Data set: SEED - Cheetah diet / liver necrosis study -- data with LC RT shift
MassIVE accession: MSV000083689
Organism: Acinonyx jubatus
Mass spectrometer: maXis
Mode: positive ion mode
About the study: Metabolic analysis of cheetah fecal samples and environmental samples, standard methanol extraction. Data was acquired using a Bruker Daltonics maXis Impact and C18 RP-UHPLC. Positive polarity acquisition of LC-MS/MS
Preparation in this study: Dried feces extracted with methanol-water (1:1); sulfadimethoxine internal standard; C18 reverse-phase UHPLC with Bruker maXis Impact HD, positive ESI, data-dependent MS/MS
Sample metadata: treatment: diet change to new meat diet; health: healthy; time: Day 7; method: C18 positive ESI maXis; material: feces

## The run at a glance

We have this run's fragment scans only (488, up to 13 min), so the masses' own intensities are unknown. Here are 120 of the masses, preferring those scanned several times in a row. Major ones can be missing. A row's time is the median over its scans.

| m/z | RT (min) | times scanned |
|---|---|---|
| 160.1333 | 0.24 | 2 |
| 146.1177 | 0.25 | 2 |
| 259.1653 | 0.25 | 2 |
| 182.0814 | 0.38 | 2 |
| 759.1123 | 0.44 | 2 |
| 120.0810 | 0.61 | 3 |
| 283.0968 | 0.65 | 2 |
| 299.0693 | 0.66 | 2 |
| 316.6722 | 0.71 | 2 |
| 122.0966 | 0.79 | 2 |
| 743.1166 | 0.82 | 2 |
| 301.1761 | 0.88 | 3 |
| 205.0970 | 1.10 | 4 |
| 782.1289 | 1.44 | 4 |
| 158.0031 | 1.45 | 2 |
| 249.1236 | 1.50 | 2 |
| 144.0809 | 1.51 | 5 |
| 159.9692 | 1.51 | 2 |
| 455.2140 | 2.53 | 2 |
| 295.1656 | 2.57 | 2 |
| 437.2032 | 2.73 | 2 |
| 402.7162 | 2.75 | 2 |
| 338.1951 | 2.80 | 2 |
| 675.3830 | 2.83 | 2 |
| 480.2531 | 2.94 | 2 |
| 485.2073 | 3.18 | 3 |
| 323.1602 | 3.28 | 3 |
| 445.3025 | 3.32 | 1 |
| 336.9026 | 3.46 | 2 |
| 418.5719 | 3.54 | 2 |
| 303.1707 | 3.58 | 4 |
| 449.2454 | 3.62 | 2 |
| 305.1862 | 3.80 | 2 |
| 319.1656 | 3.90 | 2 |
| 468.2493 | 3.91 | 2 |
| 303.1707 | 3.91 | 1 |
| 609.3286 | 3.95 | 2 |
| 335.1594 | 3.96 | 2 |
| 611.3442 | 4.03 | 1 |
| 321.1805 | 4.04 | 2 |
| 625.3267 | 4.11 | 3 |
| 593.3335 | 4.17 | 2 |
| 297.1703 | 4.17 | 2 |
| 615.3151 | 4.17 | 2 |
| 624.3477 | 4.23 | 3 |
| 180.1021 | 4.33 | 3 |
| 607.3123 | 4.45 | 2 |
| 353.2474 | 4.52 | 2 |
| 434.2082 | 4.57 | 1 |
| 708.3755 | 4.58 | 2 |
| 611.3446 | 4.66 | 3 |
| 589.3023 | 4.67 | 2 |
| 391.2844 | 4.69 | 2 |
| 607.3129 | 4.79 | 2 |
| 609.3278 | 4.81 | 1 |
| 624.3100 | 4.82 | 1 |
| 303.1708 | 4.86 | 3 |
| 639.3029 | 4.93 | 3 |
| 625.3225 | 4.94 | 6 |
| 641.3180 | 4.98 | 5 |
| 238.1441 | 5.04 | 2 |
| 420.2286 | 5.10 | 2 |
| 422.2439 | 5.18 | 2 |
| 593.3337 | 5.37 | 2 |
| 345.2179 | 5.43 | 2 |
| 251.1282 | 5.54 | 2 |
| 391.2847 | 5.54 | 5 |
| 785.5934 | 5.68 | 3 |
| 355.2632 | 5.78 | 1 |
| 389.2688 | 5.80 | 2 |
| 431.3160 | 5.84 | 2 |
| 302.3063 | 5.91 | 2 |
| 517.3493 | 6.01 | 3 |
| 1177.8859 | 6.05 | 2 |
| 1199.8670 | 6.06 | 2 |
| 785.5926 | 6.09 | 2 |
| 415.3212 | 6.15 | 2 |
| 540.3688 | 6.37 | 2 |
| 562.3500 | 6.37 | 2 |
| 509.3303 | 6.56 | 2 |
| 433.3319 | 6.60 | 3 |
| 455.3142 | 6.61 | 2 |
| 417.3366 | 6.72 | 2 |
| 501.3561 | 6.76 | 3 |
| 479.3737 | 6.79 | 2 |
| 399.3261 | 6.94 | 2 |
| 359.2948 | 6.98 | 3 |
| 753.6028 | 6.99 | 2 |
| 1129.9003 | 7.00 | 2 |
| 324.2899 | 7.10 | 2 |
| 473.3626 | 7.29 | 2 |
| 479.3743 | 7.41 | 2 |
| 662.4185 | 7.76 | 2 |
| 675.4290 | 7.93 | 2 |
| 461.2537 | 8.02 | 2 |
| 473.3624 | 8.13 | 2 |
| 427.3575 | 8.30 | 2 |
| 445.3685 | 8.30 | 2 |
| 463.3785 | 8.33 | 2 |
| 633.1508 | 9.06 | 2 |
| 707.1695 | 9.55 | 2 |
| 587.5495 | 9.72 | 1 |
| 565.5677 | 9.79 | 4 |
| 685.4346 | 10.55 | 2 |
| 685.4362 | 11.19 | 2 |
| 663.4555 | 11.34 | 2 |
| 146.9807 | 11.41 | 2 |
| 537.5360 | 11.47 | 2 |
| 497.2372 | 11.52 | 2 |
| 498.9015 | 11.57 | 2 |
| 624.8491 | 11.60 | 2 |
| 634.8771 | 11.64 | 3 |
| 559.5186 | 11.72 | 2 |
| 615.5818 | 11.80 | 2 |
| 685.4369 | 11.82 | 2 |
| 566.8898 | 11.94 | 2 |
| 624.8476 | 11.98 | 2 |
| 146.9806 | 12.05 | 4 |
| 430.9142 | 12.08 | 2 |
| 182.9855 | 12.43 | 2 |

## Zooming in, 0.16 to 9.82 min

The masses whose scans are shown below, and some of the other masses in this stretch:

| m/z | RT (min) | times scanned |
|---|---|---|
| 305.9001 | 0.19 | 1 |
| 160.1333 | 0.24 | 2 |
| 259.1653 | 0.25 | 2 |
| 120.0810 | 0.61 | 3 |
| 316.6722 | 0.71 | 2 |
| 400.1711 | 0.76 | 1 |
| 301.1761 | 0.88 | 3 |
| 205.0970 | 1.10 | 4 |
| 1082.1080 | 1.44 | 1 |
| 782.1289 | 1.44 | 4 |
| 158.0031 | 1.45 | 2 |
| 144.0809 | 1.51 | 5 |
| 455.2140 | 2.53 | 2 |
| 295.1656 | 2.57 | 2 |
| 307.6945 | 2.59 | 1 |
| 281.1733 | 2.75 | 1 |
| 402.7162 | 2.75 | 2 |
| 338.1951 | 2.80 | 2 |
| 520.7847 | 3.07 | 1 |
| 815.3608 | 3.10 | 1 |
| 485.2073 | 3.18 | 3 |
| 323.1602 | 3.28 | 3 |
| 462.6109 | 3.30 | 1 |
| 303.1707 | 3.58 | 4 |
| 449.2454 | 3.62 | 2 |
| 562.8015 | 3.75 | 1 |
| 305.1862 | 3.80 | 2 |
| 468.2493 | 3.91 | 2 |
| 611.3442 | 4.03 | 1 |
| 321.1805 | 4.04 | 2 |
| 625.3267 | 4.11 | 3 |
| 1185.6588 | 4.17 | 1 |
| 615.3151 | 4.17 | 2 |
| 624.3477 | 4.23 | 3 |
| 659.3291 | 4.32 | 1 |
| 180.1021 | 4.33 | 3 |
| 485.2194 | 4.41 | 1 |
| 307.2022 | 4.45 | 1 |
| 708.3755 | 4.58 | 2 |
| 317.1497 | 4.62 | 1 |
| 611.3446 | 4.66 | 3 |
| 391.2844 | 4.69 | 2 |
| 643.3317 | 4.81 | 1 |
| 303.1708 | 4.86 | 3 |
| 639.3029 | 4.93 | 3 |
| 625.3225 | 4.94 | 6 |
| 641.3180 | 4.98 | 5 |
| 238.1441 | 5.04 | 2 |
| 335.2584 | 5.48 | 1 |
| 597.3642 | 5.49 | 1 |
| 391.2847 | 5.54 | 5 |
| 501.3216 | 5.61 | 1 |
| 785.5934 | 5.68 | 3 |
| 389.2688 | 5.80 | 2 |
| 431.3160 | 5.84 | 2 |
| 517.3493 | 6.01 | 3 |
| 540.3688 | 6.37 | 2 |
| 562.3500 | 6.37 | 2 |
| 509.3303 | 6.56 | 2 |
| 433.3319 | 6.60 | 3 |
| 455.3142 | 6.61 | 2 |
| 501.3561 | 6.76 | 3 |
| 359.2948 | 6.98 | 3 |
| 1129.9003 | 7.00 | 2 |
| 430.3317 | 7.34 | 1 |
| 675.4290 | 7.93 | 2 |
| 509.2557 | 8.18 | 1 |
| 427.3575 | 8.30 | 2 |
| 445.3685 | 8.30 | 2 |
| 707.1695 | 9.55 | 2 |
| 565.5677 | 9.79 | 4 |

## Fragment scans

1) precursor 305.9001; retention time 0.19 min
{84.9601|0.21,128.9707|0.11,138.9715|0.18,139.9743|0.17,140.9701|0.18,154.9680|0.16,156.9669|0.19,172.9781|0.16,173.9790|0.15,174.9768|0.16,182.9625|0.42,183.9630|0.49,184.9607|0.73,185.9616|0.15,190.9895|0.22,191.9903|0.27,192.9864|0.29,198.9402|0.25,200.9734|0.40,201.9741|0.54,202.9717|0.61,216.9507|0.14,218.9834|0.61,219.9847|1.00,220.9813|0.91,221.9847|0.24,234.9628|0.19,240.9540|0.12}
Reads as inorganic or metal-containing ion. Confidence 0.65.

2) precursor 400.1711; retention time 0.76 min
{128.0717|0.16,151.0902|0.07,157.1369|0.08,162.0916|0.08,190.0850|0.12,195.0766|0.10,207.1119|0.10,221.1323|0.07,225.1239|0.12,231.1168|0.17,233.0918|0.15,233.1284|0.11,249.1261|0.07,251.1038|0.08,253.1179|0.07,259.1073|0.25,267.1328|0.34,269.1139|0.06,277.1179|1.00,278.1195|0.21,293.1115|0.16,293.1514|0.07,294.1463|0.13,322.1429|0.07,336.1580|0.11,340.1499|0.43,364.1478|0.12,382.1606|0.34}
Mass differences fit H2O to 382.1606, C2H4O2 to 340.1499.

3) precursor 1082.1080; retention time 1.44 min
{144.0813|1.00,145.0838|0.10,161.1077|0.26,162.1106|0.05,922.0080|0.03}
Fragments with one fitting formula: 161.1077 C10H13N2+, 144.0813 C10H10N+.

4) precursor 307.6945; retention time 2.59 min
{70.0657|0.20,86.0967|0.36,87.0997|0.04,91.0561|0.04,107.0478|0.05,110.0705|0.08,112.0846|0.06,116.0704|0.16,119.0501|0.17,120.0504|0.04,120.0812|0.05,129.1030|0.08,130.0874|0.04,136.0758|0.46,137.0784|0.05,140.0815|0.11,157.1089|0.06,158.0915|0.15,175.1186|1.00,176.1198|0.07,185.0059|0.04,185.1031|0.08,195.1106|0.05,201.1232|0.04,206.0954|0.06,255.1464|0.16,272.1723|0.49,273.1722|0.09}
Fragments with one fitting formula: 86.0967 C5H12N+, 70.0657 C4H8N+. Possible markers: 86.0967 (leucine or isoleucine immonium), 70.0657 (proline immonium).

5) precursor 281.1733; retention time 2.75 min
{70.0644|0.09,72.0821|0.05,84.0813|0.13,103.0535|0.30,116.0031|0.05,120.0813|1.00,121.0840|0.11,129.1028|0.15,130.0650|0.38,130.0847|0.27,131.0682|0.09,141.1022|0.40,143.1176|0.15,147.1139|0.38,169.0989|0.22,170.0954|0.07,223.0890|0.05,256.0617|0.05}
Fragments with one fitting formula: 130.0650 C9H8N+, 129.1028 C6H13N2O+, 120.0813 C8H10N+, 84.0813 C5H10N+. Possible markers: 130.0650 (indole methylene), 120.0813 (phenylalanine immonium).

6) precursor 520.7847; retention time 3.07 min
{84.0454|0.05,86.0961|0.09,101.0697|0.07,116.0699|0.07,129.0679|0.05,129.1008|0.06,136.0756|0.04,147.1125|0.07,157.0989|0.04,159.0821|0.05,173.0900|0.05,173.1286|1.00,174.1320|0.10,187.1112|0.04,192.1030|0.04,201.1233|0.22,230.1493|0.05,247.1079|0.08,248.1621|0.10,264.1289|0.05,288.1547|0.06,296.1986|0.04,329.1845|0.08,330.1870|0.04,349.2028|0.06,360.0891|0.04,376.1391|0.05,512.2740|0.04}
Fragments with one fitting formula: 173.1286 C8H17N2O2+, 147.1125 C6H15N2O2+, 86.0961 C5H12N+.

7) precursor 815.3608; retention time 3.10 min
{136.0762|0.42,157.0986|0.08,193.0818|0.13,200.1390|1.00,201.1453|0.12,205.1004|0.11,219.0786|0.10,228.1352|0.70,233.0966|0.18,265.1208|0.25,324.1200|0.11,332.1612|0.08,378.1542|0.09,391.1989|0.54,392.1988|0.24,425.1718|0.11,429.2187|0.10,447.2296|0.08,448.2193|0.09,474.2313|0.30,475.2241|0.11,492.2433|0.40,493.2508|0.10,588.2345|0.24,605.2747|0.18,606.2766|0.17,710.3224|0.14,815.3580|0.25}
Ion formula probably C42H51N6O11+. Confidence 0.52.
Fragment ions: 136.0762 = C8H10NO+; 193.0818 = C6H13N2O5+; 200.1390 = C9H18N3O2+; 228.1352 = C10H18N3O3+; 233.0966 = C17H13O+; 265.1208 = C14H13N6+; 324.1200 = C14H18N3O6+; 332.1612 = C17H22N3O4+; 391.1989 = C19H27N4O5+; 588.2345 = C32H34N3O8+; 710.3224 = C39H44N5O8+; 815.3580 = C42H51N6O11+ precursor

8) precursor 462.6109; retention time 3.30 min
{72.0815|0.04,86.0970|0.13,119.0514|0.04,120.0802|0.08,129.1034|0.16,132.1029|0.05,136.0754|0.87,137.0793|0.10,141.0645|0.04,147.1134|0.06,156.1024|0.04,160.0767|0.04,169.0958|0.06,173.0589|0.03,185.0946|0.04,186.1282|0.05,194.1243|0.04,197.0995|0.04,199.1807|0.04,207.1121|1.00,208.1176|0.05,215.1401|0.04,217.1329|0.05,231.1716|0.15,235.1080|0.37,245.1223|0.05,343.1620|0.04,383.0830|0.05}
Fragments with one fitting formula: 147.1134 C6H15N2O2+, 86.0970 C5H12N+.

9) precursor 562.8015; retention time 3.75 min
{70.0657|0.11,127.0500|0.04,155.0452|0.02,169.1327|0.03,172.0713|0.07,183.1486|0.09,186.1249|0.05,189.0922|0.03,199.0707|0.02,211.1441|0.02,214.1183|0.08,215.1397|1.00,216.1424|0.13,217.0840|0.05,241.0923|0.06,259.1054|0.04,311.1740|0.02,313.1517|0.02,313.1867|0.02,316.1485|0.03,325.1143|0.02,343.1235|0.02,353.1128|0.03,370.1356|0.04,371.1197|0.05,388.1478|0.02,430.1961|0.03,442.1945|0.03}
Fragments with one fitting formula: 172.0713 C6H10N3O3+, 70.0657 C4H8N+.

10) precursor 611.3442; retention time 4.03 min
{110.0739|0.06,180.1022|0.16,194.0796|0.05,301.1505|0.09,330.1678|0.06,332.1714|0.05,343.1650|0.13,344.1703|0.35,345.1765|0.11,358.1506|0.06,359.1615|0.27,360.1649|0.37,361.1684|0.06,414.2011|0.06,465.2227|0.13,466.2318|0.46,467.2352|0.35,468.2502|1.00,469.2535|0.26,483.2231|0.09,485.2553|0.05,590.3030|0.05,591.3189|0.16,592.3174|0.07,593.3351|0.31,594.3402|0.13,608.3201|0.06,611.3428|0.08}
Ion C33H47N4O7+, likely [M+H]+ of C33H46N4O7; structure open. Confidence 0.86. Likely class: Tetrapyrroles and derivatives.
Fragment ions: 180.1022 = C10H14NO2+; 301.1505 = C12H21N4O5+; 332.1714 = C15H26NO7+; 343.1650 = C19H23N2O4+; 344.1703 = C16H26NO7+; 359.1615 = C19H23N2O5+; 360.1649 = C14H24N4O7+•; 467.2352 = C30H31N2O3+; 468.2502 = C26H34N3O5+; 483.2231 = C25H31N4O6+; 485.2553 = C28H37O7+; 593.3351 = C33H45N4O6+; 611.3428 = C33H47N4O7+ precursor
Chance of each structure for C33H46N4O7 [M+H]+: CCC1C(C=C2NC(Cc3[nH]c(CC4NC(=O)C(C(C)O)=C4C)c(C)c3CCC(=O)O)=C(CCC(=O)O)C2C)NC(=O)C1C 15%; CC=C1C(O)NC(Cc2[nH]c(C=c3[nH]c(=C(O)C4NC(=O)C(C)C4CC)c(C)c3CCC(=O)O)c(CCC(=O)O)c2C)C1C 10%; CCC1=C(C)C(Cc2[nH]c(Cc3[nH]c(CC4NC(O)C(C)C4CC)c(C)c3CCC(=O)O)c(CCC(=O)O)c2CO)=NC1=O 3%; not listed 72%

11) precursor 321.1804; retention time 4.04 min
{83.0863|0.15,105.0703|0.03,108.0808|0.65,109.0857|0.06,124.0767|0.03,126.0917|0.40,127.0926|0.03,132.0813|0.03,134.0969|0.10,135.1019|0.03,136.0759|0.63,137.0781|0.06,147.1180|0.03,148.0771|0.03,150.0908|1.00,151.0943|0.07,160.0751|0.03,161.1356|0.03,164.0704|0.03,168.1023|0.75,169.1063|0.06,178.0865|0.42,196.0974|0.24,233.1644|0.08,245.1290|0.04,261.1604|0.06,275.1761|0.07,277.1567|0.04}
Ion C17H25N2O4+, likely [M+H]+ of C17H24N2O4; structure open. Confidence 0.90.
Fragment ions: 83.0863 = C6H11+; 108.0808 = C7H10N+; 126.0917 = C7H12NO+; 134.0969 = C9H12N+; 136.0759 = C8H10NO+; 150.0908 = C9H12NO+; 168.1023 = C9H14NO2+; 178.0865 = C10H12NO2+; 196.0974 = C10H14NO3+; 233.1644 = C14H21N2O+; 261.1604 = C15H21N2O2+; 275.1761 = C16H23N2O2+

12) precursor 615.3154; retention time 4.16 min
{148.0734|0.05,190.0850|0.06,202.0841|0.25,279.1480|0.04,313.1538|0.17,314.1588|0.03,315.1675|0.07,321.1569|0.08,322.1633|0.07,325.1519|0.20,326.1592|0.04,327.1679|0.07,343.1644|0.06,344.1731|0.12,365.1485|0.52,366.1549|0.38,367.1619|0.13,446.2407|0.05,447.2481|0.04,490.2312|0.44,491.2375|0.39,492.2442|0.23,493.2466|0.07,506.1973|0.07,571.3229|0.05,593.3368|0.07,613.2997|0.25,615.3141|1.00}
Tentatively Urobilinogen, CCC1=C(C)C(Cc2[nH]c(Cc3[nH]c(CC4NC(=O)C(C)=C4CC)c(C)c3CCC(=O)O)c(CCC(=O)O)c2C)NC1=O (C33H44N4O6, [M+Na]+). Confidence 0.61. Likely class: Tetrapyrroles and derivatives.
Fragment ions: 148.0734 = C7H11NNaO+; 190.0850 = C9H13NNaO2+; 202.0841 = C10H13NNaO2+; 279.1480 = C16H20N2NaO+; 313.1538 = C16H22N2NaO3+; 322.1633 = C15H25NNaO5+; 343.1644 = C17H24N2NaO4+; 344.1731 = C20H23N3NaO+; 365.1485 = C19H22N2NaO4+; 367.1619 = C16H23N4O6+; 446.2407 = C25H33N3NaO3+; 490.2312 = C26H33N3NaO5+; 615.3141 = C33H44N4NaO6+ precursor
Chance of each structure for C33H44N4O6 [M+Na]+: Urobilinogen, CCC1=C(C)C(Cc2[nH]c(Cc3[nH]c(CC4NC(=O)C(C)=C4CC)c(C)c3CCC(=O)O)c(CCC(=O)O)c2C)NC1=O 61%; CCC1=C(C)C(Cc2[nH]c(Cc3[nH]c(CC4NC(=O)C(CC)=C4C)c(C)c3CCC(=O)O)c(CCC(=O)O)c2C)NC1=O 5%; not listed 34%

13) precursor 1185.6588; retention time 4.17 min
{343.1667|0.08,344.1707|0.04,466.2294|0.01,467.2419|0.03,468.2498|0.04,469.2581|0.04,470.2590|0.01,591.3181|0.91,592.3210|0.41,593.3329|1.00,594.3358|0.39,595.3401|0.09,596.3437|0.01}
Elutes with scan 12, and together they fit one molecule, C33H44N4O6, as [M+Na]+ there and [2M+H]+ here. That would make the ion C66H89N8O12+.

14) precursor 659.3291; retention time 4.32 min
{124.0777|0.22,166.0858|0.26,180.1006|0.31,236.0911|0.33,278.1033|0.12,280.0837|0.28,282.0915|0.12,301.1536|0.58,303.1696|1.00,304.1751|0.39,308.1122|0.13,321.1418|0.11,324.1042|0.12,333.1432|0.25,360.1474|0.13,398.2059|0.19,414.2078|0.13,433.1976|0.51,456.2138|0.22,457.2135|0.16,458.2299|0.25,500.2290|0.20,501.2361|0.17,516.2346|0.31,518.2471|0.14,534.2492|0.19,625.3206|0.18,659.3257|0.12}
Ion formula probably C32H52NO11S+. The selected precursor is its M+1 isotope peak.

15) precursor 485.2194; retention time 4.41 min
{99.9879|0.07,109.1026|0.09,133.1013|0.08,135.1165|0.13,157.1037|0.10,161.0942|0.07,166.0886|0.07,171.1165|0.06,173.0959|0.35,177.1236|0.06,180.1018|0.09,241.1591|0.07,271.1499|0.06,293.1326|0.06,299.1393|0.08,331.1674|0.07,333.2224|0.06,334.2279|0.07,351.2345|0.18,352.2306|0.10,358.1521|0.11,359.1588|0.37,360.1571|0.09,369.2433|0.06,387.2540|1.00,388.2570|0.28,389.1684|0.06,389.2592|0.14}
Ion formula probably C24H37O8S+. Confidence 0.52.
Fragment ions: 133.1013 = C10H13+; 135.1165 = C10H15+; 171.1165 = C13H15+; 173.0959 = C12H13O+; 241.1591 = C17H21O+; 351.2345 = C21H35O2S+; 387.2540 = C24H35O4+

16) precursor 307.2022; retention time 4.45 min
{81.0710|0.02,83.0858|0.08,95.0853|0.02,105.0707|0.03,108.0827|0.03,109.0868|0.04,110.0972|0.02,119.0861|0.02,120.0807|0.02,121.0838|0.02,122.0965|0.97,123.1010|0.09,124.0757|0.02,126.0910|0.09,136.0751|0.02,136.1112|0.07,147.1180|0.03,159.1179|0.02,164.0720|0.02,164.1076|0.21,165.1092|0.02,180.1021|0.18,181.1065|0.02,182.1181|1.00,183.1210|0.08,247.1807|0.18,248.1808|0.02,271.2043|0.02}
Ion formula probably C17H27N2O3+. Confidence 0.51.
Fragment ions: 83.0858 = C6H11+; 122.0965 = C8H12N+; 126.0910 = C7H12NO+; 164.1076 = C10H14NO+; 180.1021 = C10H14NO2+; 182.1181 = C10H16NO2+; 247.1807 = C15H23N2O+

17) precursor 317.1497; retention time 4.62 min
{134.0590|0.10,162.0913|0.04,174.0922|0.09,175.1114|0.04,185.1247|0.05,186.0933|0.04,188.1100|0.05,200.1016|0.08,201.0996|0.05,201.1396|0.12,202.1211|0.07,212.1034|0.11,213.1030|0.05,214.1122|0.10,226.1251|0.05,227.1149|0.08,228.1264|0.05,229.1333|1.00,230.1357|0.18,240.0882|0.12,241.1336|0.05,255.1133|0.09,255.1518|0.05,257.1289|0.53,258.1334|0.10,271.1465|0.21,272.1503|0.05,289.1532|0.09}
Ion C17H21N2O4+, likely [M+H]+ of C17H20N2O4; structure open. This scan alone may not settle the call. Confidence 0.78.
Fragment ions: 162.0913 = C10H12NO+; 174.0922 = C11H12NO+; 175.1114 = C12H15O+; 201.1396 = C13H17N2+; 213.1030 = C13H13N2O+; 229.1333 = C14H17N2O+; 241.1336 = C15H17N2O+; 255.1133 = C15H15N2O2+; 257.1289 = C15H17N2O2+
Chance of each structure for C17H20N2O4 [M+H]+: Cc1c(C=O)[nH]c(Cc2[nH]c(C=O)c(C)c2CCC(=O)O)c1C (in silico) 11%; not listed 89%

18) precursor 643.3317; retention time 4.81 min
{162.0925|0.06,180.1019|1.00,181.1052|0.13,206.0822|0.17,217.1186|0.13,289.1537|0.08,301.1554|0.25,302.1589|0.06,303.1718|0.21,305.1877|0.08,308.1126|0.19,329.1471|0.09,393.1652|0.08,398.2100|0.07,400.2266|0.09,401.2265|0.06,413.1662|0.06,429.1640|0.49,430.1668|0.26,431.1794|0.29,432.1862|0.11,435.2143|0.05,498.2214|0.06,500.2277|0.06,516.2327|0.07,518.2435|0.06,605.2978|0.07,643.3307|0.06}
Ion formula probably C28H47N6O11+. This spectrum alone may not be enough to confirm it. Confidence 0.65.
Fragment ions: 162.0925 = C10H12NO+; 180.1019 = C10H14NO2+; 206.0822 = C11H12NO3+; 217.1186 = C9H17N2O4+; 301.1554 = C17H21N2O3+; 303.1718 = C17H23N2O3+; 305.1877 = C17H25N2O3+; 308.1126 = C15H18NO6+; 329.1471 = C13H21N4O6+; 413.1662 = C17H25N4O8+; 432.1862 = C19H30NO10+; 435.2143 = C22H31N2O7+; 498.2214 = C21H32N5O9+; 643.3307 = C28H47N6O11+ precursor

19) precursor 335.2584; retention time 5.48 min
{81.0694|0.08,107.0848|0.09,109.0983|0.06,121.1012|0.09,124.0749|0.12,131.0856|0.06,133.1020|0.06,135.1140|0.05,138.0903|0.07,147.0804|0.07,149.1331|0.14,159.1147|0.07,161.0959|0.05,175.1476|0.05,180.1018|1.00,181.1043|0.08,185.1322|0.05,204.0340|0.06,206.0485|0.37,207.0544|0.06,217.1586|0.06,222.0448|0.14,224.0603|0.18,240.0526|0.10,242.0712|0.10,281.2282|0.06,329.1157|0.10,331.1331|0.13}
Ion formula probably C21H35O3+. Much of the strong signal is not assigned to this ion.

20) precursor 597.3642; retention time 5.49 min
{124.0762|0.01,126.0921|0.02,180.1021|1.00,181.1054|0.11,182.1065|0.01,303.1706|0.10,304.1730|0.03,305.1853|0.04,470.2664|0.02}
Likely Stercobilinogen, CCC1C(=O)NC(Cc2[nH]c(Cc3[nH]c(CC4NC(=O)C(C)C4CC)c(C)c3CCC(=O)O)c(CCC(=O)O)c2C)C1C (C33H48N4O6, [M+H]+). Confidence 0.70. Likely class: Tetrapyrroles and derivatives.
Fragment ions: 180.1021 = C10H14NO2+; 303.1706 = C17H23N2O3+
Chance of each structure for C33H48N4O6 [M+H]+: Stercobilinogen, CCC1C(=O)NC(Cc2[nH]c(Cc3[nH]c(CC4NC(=O)C(C)C4CC)c(C)c3CCC(=O)O)c(CCC(=O)O)c2C)C1C 70%; not listed 30%

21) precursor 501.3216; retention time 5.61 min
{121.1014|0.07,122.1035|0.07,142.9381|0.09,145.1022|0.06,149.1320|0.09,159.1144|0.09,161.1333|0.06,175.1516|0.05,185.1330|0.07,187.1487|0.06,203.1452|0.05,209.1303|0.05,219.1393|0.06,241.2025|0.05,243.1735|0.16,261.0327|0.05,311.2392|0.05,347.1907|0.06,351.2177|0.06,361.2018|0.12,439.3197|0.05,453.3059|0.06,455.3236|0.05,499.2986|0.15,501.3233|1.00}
Ion formula probably C30H45O6+.

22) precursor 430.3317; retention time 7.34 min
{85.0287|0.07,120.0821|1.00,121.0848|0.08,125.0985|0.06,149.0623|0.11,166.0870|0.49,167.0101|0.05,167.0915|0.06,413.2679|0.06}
Composition C27H44NO3+; not identified further. This ion alone may not settle the call.

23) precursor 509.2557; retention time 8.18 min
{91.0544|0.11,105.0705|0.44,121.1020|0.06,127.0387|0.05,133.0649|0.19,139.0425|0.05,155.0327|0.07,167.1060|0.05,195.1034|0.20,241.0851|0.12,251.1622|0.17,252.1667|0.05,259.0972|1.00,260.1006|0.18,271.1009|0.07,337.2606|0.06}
Fragments with one fitting formula: 121.1020 C9H13+, 105.0705 C8H9+, 91.0544 C7H7+.

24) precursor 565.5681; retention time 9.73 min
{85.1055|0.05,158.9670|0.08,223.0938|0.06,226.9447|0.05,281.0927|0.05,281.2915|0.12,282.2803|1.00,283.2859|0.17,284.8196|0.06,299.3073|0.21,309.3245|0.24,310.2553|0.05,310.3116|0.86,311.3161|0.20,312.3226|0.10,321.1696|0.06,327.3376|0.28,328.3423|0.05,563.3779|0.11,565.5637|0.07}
Ion formula probably C36H73N2O2+. This spectrum alone may not be enough to confirm it. Confidence 0.81.
Fragment ions: 282.2803 = C18H36NO+; 299.3073 = C18H39N2O+; 310.3116 = C20H40NO+; 327.3376 = C20H43N2O+; 565.5637 = C36H73N2O2+ precursor
Chance of each structure for C36H72N2O2 [M+H]+: N-[2-(hexadecanoylamino)ethyl]octadecanamide, CCCCCCCCCCCCCCCCCC(=O)NCCNC(=O)CCCCCCCCCCCCCCC 11%; CCCCCCCCCCCCCCCC(=O)NCCN(CC)C(=O)CCCCCCCCCCCCCCC (in silico) 5%; not listed 84%

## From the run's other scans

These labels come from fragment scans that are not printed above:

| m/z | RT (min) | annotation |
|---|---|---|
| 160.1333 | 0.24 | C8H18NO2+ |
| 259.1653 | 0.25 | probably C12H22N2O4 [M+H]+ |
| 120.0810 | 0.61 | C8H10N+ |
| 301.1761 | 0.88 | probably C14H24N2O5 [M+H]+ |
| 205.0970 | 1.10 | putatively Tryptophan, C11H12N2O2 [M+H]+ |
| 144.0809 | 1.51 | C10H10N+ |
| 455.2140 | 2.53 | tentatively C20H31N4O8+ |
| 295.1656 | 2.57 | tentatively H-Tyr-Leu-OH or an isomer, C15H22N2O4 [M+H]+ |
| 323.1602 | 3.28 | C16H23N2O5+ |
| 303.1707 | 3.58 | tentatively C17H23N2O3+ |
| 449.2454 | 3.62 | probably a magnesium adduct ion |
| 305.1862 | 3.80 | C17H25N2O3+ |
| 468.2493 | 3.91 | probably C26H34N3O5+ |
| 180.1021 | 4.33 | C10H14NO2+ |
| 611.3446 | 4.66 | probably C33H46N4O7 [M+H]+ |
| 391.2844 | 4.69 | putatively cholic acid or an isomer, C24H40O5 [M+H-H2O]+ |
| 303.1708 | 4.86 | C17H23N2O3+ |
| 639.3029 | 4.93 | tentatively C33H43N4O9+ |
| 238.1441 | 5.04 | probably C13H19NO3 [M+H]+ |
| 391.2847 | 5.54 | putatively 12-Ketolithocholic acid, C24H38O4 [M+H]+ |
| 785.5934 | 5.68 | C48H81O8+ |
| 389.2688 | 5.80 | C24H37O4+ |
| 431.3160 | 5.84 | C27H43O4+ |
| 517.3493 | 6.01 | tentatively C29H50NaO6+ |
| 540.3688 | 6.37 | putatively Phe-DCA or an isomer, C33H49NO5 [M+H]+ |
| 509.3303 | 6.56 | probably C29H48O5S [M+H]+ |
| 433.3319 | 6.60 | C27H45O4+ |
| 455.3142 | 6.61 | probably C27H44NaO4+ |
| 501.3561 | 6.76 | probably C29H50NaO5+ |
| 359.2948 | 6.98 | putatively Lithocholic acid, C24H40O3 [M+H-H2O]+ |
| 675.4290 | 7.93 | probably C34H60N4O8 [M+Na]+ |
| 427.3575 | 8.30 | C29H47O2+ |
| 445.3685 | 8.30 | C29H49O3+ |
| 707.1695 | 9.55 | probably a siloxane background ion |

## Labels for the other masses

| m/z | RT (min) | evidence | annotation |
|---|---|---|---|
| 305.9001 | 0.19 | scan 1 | probably an inorganic or metal-containing ion |
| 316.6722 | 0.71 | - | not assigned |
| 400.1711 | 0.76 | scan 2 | not assigned |
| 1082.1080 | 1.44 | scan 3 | not assigned |
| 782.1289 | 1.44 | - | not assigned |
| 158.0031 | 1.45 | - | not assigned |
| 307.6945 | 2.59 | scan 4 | not assigned |
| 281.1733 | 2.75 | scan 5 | not assigned |
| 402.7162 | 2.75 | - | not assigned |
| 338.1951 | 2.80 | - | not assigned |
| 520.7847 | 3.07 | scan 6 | not assigned |
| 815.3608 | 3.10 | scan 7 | tentatively C42H51N6O11+ |
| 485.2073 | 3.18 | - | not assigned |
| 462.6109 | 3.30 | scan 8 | not assigned |
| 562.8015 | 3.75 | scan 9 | not assigned |
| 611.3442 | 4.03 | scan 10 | probably C33H46N4O7 [M+H]+ |
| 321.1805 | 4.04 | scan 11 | probably C17H24N2O4 [M+H]+ |
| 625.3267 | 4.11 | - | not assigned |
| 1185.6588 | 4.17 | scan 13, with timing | probably [2M+H]+ of the molecule that gives 615.3151 (tentatively Urobilinogen) |
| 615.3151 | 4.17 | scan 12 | tentatively Urobilinogen, C33H44N4O6 [M+Na]+ |
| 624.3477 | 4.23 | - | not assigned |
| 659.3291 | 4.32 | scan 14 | perhaps an isotope peak of C32H52NO11S+ |
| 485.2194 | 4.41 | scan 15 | tentatively C24H37O8S+ |
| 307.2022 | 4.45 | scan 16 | tentatively C17H27N2O3+ |
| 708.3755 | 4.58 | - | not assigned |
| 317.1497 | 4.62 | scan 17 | probably C17H20N2O4 [M+H]+ |
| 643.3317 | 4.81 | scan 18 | tentatively C28H47N6O11+ |
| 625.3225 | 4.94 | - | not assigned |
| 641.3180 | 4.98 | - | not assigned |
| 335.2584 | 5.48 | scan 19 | tentatively C21H35O3+ (the spectrum may be mixed) |
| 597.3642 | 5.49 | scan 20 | likely Stercobilinogen, C33H48N4O6 [M+H]+ |
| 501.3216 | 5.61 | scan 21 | tentatively C30H45O6+ |
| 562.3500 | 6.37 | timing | probably [M+Na]+ of the molecule that gives 540.3688 (putatively Phe-DCA or an isomer) |
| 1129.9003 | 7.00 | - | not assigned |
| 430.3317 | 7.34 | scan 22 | probably C27H44NO3+ |
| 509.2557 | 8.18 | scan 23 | not assigned |
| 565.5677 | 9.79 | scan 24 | tentatively C36H73N2O2+ |

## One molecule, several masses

- At 4.17 min, 2 masses probably come from one molecule, tentatively Urobilinogen (C33H44N4O6): 615.3151 [M+Na]+ and 1185.6588 [2M+H]+.
- At 6.37 min, 2 masses probably come from one molecule, putatively Phe-DCA or an isomer (C33H49NO5): 540.3688 [M+H]+ and 562.3500 [M+Na]+.